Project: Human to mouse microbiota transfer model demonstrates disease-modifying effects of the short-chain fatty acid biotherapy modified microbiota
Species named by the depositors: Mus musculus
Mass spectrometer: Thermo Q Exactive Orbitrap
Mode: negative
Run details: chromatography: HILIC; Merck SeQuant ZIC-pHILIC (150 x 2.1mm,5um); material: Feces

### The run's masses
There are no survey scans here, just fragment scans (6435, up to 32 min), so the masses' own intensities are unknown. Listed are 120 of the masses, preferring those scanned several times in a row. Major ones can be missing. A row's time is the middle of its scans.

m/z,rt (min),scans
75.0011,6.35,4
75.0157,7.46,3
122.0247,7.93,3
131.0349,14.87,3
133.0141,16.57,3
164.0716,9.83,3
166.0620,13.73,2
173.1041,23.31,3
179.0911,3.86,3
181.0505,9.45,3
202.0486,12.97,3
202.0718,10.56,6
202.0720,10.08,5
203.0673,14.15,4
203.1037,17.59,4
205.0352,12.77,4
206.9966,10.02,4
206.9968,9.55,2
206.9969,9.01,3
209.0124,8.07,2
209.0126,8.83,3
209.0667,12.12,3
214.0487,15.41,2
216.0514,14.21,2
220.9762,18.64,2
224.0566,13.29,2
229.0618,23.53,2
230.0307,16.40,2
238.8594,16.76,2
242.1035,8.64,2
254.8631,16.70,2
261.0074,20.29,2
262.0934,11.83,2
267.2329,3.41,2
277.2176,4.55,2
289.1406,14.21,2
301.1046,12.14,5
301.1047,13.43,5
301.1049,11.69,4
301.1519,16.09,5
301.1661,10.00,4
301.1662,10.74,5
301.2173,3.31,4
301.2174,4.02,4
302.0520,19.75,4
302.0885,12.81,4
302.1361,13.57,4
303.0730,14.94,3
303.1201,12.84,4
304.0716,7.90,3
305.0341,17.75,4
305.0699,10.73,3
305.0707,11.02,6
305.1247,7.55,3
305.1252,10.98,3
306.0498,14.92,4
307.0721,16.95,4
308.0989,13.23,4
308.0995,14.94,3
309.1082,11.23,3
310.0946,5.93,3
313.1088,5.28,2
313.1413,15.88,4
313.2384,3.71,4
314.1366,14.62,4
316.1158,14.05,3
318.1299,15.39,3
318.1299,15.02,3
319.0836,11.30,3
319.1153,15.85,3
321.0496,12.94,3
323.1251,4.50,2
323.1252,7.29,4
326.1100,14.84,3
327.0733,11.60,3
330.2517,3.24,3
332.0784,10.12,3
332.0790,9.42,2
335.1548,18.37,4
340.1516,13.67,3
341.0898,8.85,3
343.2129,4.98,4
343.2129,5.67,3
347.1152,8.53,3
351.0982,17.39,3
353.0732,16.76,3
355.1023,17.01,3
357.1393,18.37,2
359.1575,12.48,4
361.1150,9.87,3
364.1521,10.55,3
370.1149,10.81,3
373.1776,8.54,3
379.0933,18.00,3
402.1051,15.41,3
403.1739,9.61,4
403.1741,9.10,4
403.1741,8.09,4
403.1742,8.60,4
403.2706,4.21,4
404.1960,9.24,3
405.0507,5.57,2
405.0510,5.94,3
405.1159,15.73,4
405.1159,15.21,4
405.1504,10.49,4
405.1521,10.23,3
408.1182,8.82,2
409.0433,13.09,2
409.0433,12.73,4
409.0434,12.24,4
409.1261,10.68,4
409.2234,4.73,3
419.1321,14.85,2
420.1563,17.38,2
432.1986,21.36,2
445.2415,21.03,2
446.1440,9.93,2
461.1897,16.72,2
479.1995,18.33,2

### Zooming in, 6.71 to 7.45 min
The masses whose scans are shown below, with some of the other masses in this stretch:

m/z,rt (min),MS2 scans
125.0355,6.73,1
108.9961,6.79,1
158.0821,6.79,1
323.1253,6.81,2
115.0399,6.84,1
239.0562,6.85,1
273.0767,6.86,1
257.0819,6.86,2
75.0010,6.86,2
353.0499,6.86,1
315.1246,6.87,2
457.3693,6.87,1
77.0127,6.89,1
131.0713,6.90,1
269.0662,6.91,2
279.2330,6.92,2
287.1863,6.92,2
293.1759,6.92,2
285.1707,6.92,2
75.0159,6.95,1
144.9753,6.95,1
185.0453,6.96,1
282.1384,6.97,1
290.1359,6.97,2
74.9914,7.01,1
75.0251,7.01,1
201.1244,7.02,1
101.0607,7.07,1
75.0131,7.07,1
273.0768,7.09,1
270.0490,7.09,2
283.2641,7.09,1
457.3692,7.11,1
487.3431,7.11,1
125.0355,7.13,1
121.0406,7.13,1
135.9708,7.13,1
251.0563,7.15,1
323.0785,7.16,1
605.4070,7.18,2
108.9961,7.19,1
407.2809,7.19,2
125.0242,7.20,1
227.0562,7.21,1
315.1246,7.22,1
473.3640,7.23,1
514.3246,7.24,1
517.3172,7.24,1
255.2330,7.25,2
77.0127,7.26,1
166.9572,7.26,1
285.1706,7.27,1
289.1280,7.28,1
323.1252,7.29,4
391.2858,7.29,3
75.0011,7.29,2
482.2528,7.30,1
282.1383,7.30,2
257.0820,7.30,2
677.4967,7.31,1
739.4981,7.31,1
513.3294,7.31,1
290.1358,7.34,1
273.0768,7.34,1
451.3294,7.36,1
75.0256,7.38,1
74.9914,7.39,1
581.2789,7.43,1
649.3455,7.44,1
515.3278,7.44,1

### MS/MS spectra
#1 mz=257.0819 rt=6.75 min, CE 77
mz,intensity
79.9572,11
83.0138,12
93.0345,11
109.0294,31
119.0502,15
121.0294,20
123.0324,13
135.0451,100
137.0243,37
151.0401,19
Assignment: Ion formula C15H13O4-; adduct and structure open.
Peaks:
- 83.0138: C4H3O2-
- 93.0345: C6H5O-
- 109.0294: C6H5O2-
- 119.0502: C8H7O-
- 121.0294: C7H5O2-
- 135.0451: C8H7O2-
- 137.0243: C7H5O3-
- 151.0401: C8H7O3-

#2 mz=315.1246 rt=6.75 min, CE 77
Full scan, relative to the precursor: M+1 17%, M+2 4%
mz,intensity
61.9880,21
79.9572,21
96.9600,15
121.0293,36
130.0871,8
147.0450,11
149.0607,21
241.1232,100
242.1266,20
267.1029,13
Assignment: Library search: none. Formula: undetermined. Losses from the precursor: C2H2O3 to 241.1232. By mass alone: 130.0871 C6H12NO2-.

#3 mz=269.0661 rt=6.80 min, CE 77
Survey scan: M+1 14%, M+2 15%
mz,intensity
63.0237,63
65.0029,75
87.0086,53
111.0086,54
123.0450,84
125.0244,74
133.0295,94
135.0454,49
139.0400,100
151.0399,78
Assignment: Ion formula probably C12H13O7-.
Peaks:
- 63.0237: C5H3-
- 65.0029: C4HO-
- 87.0086: C3H3O3-
- 111.0086: C5H3O3-
- 123.0450: C7H7O2-
- 125.0244: C6H5O3-
- 133.0295: C8H5O2-
- 135.0454: C8H7O2-
- 139.0400: C7H7O3-
- 151.0399: C8H7O3-

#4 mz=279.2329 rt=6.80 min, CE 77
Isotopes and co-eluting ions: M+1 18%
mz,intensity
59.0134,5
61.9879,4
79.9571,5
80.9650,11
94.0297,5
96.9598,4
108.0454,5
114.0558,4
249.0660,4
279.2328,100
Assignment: Ion formula C18H31O2-; adduct and structure open.

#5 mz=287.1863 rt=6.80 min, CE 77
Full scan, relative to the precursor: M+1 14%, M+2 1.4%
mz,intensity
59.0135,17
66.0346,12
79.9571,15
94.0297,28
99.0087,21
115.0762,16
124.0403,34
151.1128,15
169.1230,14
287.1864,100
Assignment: Ion formula probably C15H27O5-.
Peaks:
- 59.0135: C2H3O2-
- 99.0087: C4H3O3-
- 115.0762: C6H11O2-
- 151.1128: C10H15O-
- 169.1230: C10H17O2-
- 287.1864: precursor

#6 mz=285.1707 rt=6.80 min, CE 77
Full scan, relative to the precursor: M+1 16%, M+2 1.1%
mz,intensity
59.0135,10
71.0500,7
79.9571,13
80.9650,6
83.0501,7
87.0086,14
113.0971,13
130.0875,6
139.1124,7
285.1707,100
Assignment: Ion C15H25O5-, likely [M-H]- of C15H26O5; structure open.
Peaks:
- 59.0135: C2H3O2-
- 71.0500: C4H7O-
- 83.0501: C5H7O-
- 87.0086: C3H3O3-
- 113.0971: C7H13O-
- 139.1124: C9H15O-
- 285.1707: precursor

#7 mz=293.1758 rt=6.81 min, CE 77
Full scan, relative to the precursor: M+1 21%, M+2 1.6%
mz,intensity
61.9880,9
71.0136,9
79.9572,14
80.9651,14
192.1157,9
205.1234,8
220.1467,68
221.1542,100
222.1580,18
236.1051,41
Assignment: Ion C17H25O4-, likely [M-H]- of C17H26O4; structure open.
Candidates for C17H26O4 [M-H]-, with the chance of each:
- CC(C)(C)C1=CC(O)(CCC(=O)O)C=C(C(C)(C)C)C1=O: 32%
- 2-(3,5-ditert-butyl-4-hydroxyphenoxy)propanoic acid, CC(Oc1cc(C(C)(C)C)c(O)c(C(C)(C)C)c1)C(=O)O: 10%
- none of these: 58%
Peaks:
- 71.0136: C3H3O2-
- 205.1234: C13H17O2- (C4H8O2 lost)
- 220.1467: C14H20O2-•
- 221.1542: C14H21O2- (C3H4O2 lost)
- 236.1051: C13H16O4-•

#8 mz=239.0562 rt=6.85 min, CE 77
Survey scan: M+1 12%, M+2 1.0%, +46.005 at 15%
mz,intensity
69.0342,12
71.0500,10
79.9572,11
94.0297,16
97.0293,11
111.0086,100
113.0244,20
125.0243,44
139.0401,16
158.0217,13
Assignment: Ion formula probably C11H11O6-.
Peaks:
- 69.0342: C4H5O-
- 71.0500: C4H7O-
- 97.0293: C5H5O2-
- 111.0086: C5H3O3-
- 113.0244: C5H5O3-
- 125.0243: C6H5O3-
- 139.0401: C7H7O3-
- 158.0217: C6H6O5-•

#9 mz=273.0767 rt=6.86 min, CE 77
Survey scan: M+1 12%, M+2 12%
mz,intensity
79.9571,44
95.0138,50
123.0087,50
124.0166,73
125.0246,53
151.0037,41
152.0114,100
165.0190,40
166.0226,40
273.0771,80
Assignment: Ion C15H13O5-, likely [M-H]- of C15H14O5; structure open.
Peaks:
- 95.0138: C5H3O2-
- 124.0166: C6H4O3-•
- 125.0246: C6H5O3-
- 152.0114: C7H4O4-•
- 165.0190: C8H5O4-
- 273.0771: precursor

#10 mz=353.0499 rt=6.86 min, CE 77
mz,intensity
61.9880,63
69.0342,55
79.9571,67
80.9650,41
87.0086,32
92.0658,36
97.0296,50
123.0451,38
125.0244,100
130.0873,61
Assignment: Ion formula probably C13H12F3O8-. Another ion of the same compound would help confirm this. The spectrum may be mixed.
Peaks:
- 69.0342: C4H5O-
- 87.0086: C3H3O3-
- 123.0451: C7H7O2-
- 125.0244: C6H5O3-

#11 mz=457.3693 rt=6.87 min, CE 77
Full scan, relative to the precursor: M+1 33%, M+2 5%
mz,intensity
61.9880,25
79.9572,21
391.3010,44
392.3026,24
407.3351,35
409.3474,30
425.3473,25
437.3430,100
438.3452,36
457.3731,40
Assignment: Ion formula C30H49O3-; adduct and structure open.

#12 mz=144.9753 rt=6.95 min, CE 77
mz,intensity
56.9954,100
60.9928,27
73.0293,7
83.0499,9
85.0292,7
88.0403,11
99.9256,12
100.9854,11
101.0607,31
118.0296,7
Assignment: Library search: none. Formula: undetermined. Losses from the precursor: CO2 to 100.9854.

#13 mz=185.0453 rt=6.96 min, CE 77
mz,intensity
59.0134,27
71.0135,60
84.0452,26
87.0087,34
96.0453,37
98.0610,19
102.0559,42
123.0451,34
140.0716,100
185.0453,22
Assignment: Ion formula probably C8H9O5-. Some main peaks are unassigned, so the spectrum may be mixed.

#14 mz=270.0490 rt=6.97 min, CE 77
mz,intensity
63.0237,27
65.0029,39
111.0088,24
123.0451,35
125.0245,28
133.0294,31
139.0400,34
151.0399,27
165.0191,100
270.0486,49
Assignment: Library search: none. Formula: undetermined. By mass alone: 139.0400 C7H7O3-, 125.0245 C6H5O3-, 123.0451 C7H7O2-, 111.0088 C5H3O3-, 63.0237 C5H3-. The spectrum may be mixed.

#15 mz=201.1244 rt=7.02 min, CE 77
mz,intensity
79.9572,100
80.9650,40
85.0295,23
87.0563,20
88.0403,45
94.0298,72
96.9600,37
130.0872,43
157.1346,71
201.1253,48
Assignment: Ion C9H17N2O3-, likely [M-H]- of C9H18N2O3; structure open.
Peaks:
- 85.0295: C4H5O2-
- 87.0563: C3H7N2O-
- 88.0403: C3H6NO2-
- 94.0298: C5H4NO-
- 130.0872: C6H12NO2- (C3H5NO lost)
- 157.1346: C8H17N2O- (CO2 lost)
- 201.1253: precursor

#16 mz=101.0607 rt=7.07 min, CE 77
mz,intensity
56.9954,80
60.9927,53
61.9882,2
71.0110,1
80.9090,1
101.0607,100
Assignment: Ion formula probably C5H9O2-. Some main peaks are unassigned, so the spectrum may be mixed. The spectrum may be mixed.

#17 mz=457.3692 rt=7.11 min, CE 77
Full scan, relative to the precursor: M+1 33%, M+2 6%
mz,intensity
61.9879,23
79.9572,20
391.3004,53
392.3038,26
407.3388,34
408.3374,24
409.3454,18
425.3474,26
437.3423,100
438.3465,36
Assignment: Ion formula C30H49O3-; adduct and structure open.

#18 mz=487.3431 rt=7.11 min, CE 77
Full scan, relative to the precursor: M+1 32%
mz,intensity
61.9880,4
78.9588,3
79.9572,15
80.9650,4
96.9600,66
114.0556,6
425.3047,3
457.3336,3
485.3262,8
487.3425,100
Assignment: Ion formula probably C30H47O5-.

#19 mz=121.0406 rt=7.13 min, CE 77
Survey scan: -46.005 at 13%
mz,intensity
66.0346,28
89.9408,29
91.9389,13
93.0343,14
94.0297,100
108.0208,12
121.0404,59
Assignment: Ion formula C6H5N2O-; adduct and structure open.
Peaks:
- 66.0346: C4H4N- (C2HNO lost)
- 94.0297: C5H4NO- (HCN lost)
- 121.0404: precursor

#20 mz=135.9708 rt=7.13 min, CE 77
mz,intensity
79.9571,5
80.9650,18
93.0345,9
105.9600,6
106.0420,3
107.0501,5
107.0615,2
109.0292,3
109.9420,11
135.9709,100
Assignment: Ion formula probably C2H2NO4S-.

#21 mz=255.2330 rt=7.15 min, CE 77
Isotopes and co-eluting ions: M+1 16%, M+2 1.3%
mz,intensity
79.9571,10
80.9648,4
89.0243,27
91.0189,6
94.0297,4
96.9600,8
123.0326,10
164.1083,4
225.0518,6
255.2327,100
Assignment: Ion formula probably C16H31O2-.

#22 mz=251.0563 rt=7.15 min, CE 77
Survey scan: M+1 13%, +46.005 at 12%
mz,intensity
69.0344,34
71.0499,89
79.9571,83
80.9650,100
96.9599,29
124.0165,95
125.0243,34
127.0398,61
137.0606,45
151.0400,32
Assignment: Ion C12H11O6-, likely [M-H]- of C12H12O6; structure open.
Peaks:
- 69.0344: C4H5O-
- 71.0499: C4H7O-
- 124.0165: C6H4O3-•
- 125.0243: C6H5O3-
- 127.0398: C6H7O3-
- 137.0606: C8H9O2-
- 151.0400: C8H7O3-

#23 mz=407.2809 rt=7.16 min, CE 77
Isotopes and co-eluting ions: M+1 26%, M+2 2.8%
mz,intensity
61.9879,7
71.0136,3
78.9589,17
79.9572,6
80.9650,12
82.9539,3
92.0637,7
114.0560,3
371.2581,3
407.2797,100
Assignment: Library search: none. Formula: undetermined. By mass alone: 114.0560 C5H8NO2-, 71.0136 C3H3O2-.

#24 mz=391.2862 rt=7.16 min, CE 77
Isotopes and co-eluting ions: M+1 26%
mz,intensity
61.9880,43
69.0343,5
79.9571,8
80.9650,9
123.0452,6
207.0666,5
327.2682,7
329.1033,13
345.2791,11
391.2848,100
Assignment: Ion formula C24H39O4-; adduct and structure open.

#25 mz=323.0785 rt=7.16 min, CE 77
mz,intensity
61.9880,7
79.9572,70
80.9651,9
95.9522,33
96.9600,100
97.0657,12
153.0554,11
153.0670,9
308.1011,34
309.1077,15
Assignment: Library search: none. Formula: undetermined. By mass alone: 153.0670 C7H9N2O2-, 153.0554 C8H9O3-, 97.0657 C6H9O-. The spectrum may be mixed.

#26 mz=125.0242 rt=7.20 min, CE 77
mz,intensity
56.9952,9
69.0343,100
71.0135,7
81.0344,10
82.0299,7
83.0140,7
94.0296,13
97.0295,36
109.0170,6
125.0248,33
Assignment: Ion C6H5O3-, likely [M-H]- of C6H6O3; structure open.
Candidates for C6H6O3 [M-H]-, with the chance of each:
- Maltol, Cc1occc(=O)c1O: 4%
- hydroxyl methyl furfural, Cc1c(O)coc1C=O: 4%
- Pyrogallol, Oc1cccc(O)c1O: 3%
- none of these: 89%
Peaks:
- 69.0343: C4H5O- (C2O2 lost)
- 71.0135: C3H3O2- (C3H2O lost)
- 81.0344: C5H5O- (CO2 lost)
- 83.0140: C4H3O2- (C2H2O lost)
- 97.0295: C5H5O2- (CO lost)
- 125.0248: precursor

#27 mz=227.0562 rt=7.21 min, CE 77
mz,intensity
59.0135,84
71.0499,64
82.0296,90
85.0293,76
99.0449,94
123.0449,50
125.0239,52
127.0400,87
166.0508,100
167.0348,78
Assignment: Ion formula C10H11O6-; adduct and structure open. The spectrum may be mixed.
Peaks:
- 59.0135: C2H3O2-
- 71.0499: C4H7O-
- 85.0293: C4H5O2-
- 99.0449: C5H7O2-
- 123.0449: C7H7O2-
- 125.0239: C6H5O3-
- 127.0400: C6H7O3-
- 167.0348: C8H7O4- (C2H4O2 lost)

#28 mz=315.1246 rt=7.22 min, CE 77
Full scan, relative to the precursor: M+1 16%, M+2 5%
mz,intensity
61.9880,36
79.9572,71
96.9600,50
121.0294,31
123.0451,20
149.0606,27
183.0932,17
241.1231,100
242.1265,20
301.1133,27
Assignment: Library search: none. Formula: undetermined. Losses from the precursor: C2H2O3 to 241.1231. By mass alone: 123.0451 C7H7O2-.

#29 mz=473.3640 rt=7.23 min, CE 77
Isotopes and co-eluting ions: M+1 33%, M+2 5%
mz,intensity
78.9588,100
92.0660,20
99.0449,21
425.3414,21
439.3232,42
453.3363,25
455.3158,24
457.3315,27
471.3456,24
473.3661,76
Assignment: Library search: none. Formula: undetermined. By mass alone: 99.0449 C5H7O2-.

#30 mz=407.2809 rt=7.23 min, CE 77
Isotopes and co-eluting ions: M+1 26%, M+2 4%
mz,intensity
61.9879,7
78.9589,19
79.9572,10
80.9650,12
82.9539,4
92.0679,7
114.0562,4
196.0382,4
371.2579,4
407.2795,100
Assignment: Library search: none. Formula: undetermined. By mass alone: 114.0562 C5H8NO2-.

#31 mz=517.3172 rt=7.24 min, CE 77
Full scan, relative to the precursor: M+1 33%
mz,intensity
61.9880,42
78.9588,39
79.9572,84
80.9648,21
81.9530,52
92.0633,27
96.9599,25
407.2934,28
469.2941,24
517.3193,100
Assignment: Ion formula probably C30H45O7-.

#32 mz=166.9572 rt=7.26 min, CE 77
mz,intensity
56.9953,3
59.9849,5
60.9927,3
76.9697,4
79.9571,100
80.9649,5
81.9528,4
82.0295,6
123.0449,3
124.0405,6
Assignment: Reads as inorganic or metal-containing ion.

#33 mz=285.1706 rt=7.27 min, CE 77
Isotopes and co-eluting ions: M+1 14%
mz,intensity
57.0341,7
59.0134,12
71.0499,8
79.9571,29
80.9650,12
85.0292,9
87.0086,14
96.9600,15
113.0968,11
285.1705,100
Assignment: Ion C15H25O5-, likely [M-H]- of C15H26O5; structure open.
Peaks:
- 57.0341: C3H5O-
- 59.0134: C2H3O2-
- 71.0499: C4H7O-
- 85.0292: C4H5O2-
- 87.0086: C3H3O3-
- 113.0968: C7H13O-
- 285.1705: precursor

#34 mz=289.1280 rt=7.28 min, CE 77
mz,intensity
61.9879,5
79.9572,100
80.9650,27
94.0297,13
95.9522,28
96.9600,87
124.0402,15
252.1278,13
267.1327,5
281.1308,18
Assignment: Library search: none. Formula: undetermined. By mass alone: 124.0402 C6H6NO2-, 94.0297 C5H4NO-. The spectrum may be mixed.

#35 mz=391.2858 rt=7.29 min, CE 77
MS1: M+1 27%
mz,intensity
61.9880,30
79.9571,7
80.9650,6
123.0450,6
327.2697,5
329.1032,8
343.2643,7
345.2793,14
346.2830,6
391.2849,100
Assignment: Ion formula C24H39O4-; adduct and structure open.

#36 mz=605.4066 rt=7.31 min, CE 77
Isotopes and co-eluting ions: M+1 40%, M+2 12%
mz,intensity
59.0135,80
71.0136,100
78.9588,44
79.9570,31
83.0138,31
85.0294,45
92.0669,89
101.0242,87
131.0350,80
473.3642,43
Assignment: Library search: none. Formula: undetermined. Losses from the precursor: C5H8O4 to 473.3642. By mass alone: 131.0350 C5H7O4-, 101.0242 C4H5O3-, 85.0294 C4H5O2-, 83.0138 C4H3O2-, 71.0136 C3H3O2-, 59.0135 C2H3O2-.

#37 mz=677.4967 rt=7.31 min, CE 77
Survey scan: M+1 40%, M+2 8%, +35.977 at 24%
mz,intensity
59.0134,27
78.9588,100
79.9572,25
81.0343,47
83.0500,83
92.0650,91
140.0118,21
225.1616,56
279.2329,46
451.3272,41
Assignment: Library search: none. Formula: undetermined. By mass alone: 83.0500 C5H7O-, 81.0343 C5H5O-, 59.0134 C2H3O2-.

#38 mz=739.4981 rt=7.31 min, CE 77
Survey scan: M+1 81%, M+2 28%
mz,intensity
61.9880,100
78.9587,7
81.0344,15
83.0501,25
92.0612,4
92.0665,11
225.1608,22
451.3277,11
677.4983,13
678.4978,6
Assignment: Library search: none. Formula: undetermined. By mass alone: 83.0501 C5H7O-, 81.0344 C5H5O-.

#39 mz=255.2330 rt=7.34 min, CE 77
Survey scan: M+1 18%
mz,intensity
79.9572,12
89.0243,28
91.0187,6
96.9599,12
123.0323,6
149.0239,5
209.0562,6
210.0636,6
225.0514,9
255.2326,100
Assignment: Ion formula probably C16H31O2-.

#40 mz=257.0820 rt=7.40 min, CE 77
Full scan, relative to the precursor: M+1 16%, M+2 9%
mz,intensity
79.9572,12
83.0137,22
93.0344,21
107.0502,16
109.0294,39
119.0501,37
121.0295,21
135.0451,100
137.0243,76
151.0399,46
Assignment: Ion formula C15H13O4-; adduct and structure open.
Peaks:
- 83.0137: C4H3O2-
- 93.0344: C6H5O-
- 107.0502: C7H7O-
- 109.0294: C6H5O2-
- 119.0501: C8H7O-
- 121.0295: C7H5O2-
- 135.0451: C8H7O2-
- 137.0243: C7H5O3-
- 151.0399: C8H7O3-

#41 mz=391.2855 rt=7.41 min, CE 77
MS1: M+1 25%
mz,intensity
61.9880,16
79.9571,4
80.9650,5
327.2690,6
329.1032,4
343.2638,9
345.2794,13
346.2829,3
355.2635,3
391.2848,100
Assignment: Ion formula C24H39O4-; adduct and structure open.
Peaks:
- 327.2690: C23H35O- (CH2O2 + H2O lost)
- 343.2638: C23H35O2- (CH4O2 lost)
- 345.2794: C23H37O2- (CH2O2 lost)
- 355.2635: C24H35O2- (2 H2O lost)
- 391.2848: precursor

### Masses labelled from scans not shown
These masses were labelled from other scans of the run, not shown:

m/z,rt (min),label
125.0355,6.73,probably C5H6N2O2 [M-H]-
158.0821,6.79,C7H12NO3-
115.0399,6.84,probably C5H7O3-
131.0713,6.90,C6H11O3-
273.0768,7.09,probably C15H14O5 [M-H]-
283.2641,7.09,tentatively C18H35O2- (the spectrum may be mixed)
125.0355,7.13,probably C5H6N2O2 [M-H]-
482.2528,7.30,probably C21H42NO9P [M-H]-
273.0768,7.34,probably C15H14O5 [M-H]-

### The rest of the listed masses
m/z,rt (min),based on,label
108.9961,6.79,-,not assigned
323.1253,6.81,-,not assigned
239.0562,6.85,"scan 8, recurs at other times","tentatively C11H11O6- (perhaps background, or a peak's tail)"
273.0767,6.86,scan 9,probably C15H14O5 [M-H]-
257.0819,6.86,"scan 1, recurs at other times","C15H13O4- (perhaps background, or a peak's tail)"
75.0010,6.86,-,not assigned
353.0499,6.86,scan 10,tentatively C13H12F3O8- (the spectrum may be mixed)
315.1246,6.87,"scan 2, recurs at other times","not assigned (perhaps background, or a peak's tail)"
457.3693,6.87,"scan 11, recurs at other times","probably C30H49O3- (perhaps background, or a peak's tail)"
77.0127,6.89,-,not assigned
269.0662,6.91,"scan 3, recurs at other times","tentatively C12H13O7- (perhaps background, or a peak's tail)"
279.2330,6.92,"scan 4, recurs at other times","probably C18H31O2- (perhaps background, or a peak's tail)"
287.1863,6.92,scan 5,tentatively C15H27O5-
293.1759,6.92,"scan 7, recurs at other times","probably C17H26O4 [M-H]- (perhaps background, or a peak's tail)"
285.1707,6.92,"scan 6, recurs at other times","probably C15H26O5 [M-H]- (perhaps background, or a peak's tail)"
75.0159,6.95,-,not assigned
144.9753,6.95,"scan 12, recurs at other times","not assigned (perhaps background, or a peak's tail)"
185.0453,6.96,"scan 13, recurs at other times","tentatively C8H9O5- (the spectrum may be mixed) (perhaps background, or a peak's tail)"
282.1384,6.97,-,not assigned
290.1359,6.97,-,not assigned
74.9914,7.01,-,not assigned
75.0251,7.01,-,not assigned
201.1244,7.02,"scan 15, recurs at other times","probably C9H18N2O3 [M-H]- (perhaps background, or a peak's tail)"
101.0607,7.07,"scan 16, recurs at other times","tentatively C5H9O2- (the spectrum may be mixed) (perhaps background, or a peak's tail)"
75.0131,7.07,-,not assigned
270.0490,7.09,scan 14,not assigned
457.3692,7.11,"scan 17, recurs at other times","probably C30H49O3- (perhaps background, or a peak's tail)"
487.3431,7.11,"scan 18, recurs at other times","tentatively C30H47O5- (perhaps background, or a peak's tail)"
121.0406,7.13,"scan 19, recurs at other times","C6H5N2O- (perhaps background, or a peak's tail)"
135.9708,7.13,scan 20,tentatively C2H2NO4S-
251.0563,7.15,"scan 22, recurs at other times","probably C12H12O6 [M-H]- (perhaps background, or a peak's tail)"
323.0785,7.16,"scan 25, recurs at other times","not assigned (perhaps background, or a peak's tail)"
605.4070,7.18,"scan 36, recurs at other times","not assigned (perhaps background, or a peak's tail)"
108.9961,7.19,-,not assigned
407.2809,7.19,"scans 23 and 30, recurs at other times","not assigned (perhaps background, or a peak's tail)"
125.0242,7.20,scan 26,probably C6H6O3 [M-H]-
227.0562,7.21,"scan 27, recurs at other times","C10H11O6- (the spectrum may be mixed) (perhaps background, or a peak's tail)"
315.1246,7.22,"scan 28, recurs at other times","not assigned (perhaps background, or a peak's tail)"
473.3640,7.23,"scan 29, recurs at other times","not assigned (perhaps background, or a peak's tail)"
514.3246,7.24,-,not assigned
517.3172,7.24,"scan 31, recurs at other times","tentatively C30H45O7- (perhaps background, or a peak's tail)"
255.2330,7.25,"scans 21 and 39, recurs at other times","tentatively C16H31O2- (perhaps background, or a peak's tail)"
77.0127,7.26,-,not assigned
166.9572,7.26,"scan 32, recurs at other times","probably an inorganic or metal-containing ion (perhaps background, or a peak's tail)"
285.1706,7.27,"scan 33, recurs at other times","probably C15H26O5 [M-H]- (perhaps background, or a peak's tail)"
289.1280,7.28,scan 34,not assigned
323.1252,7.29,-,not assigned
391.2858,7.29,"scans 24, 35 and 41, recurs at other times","probably C24H39O4- (perhaps background, or a peak's tail)"
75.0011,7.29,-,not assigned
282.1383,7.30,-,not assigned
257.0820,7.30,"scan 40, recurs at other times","C15H13O4- (perhaps background, or a peak's tail)"
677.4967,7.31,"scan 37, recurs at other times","not assigned (perhaps background, or a peak's tail)"
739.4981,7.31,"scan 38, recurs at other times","not assigned (perhaps background, or a peak's tail)"
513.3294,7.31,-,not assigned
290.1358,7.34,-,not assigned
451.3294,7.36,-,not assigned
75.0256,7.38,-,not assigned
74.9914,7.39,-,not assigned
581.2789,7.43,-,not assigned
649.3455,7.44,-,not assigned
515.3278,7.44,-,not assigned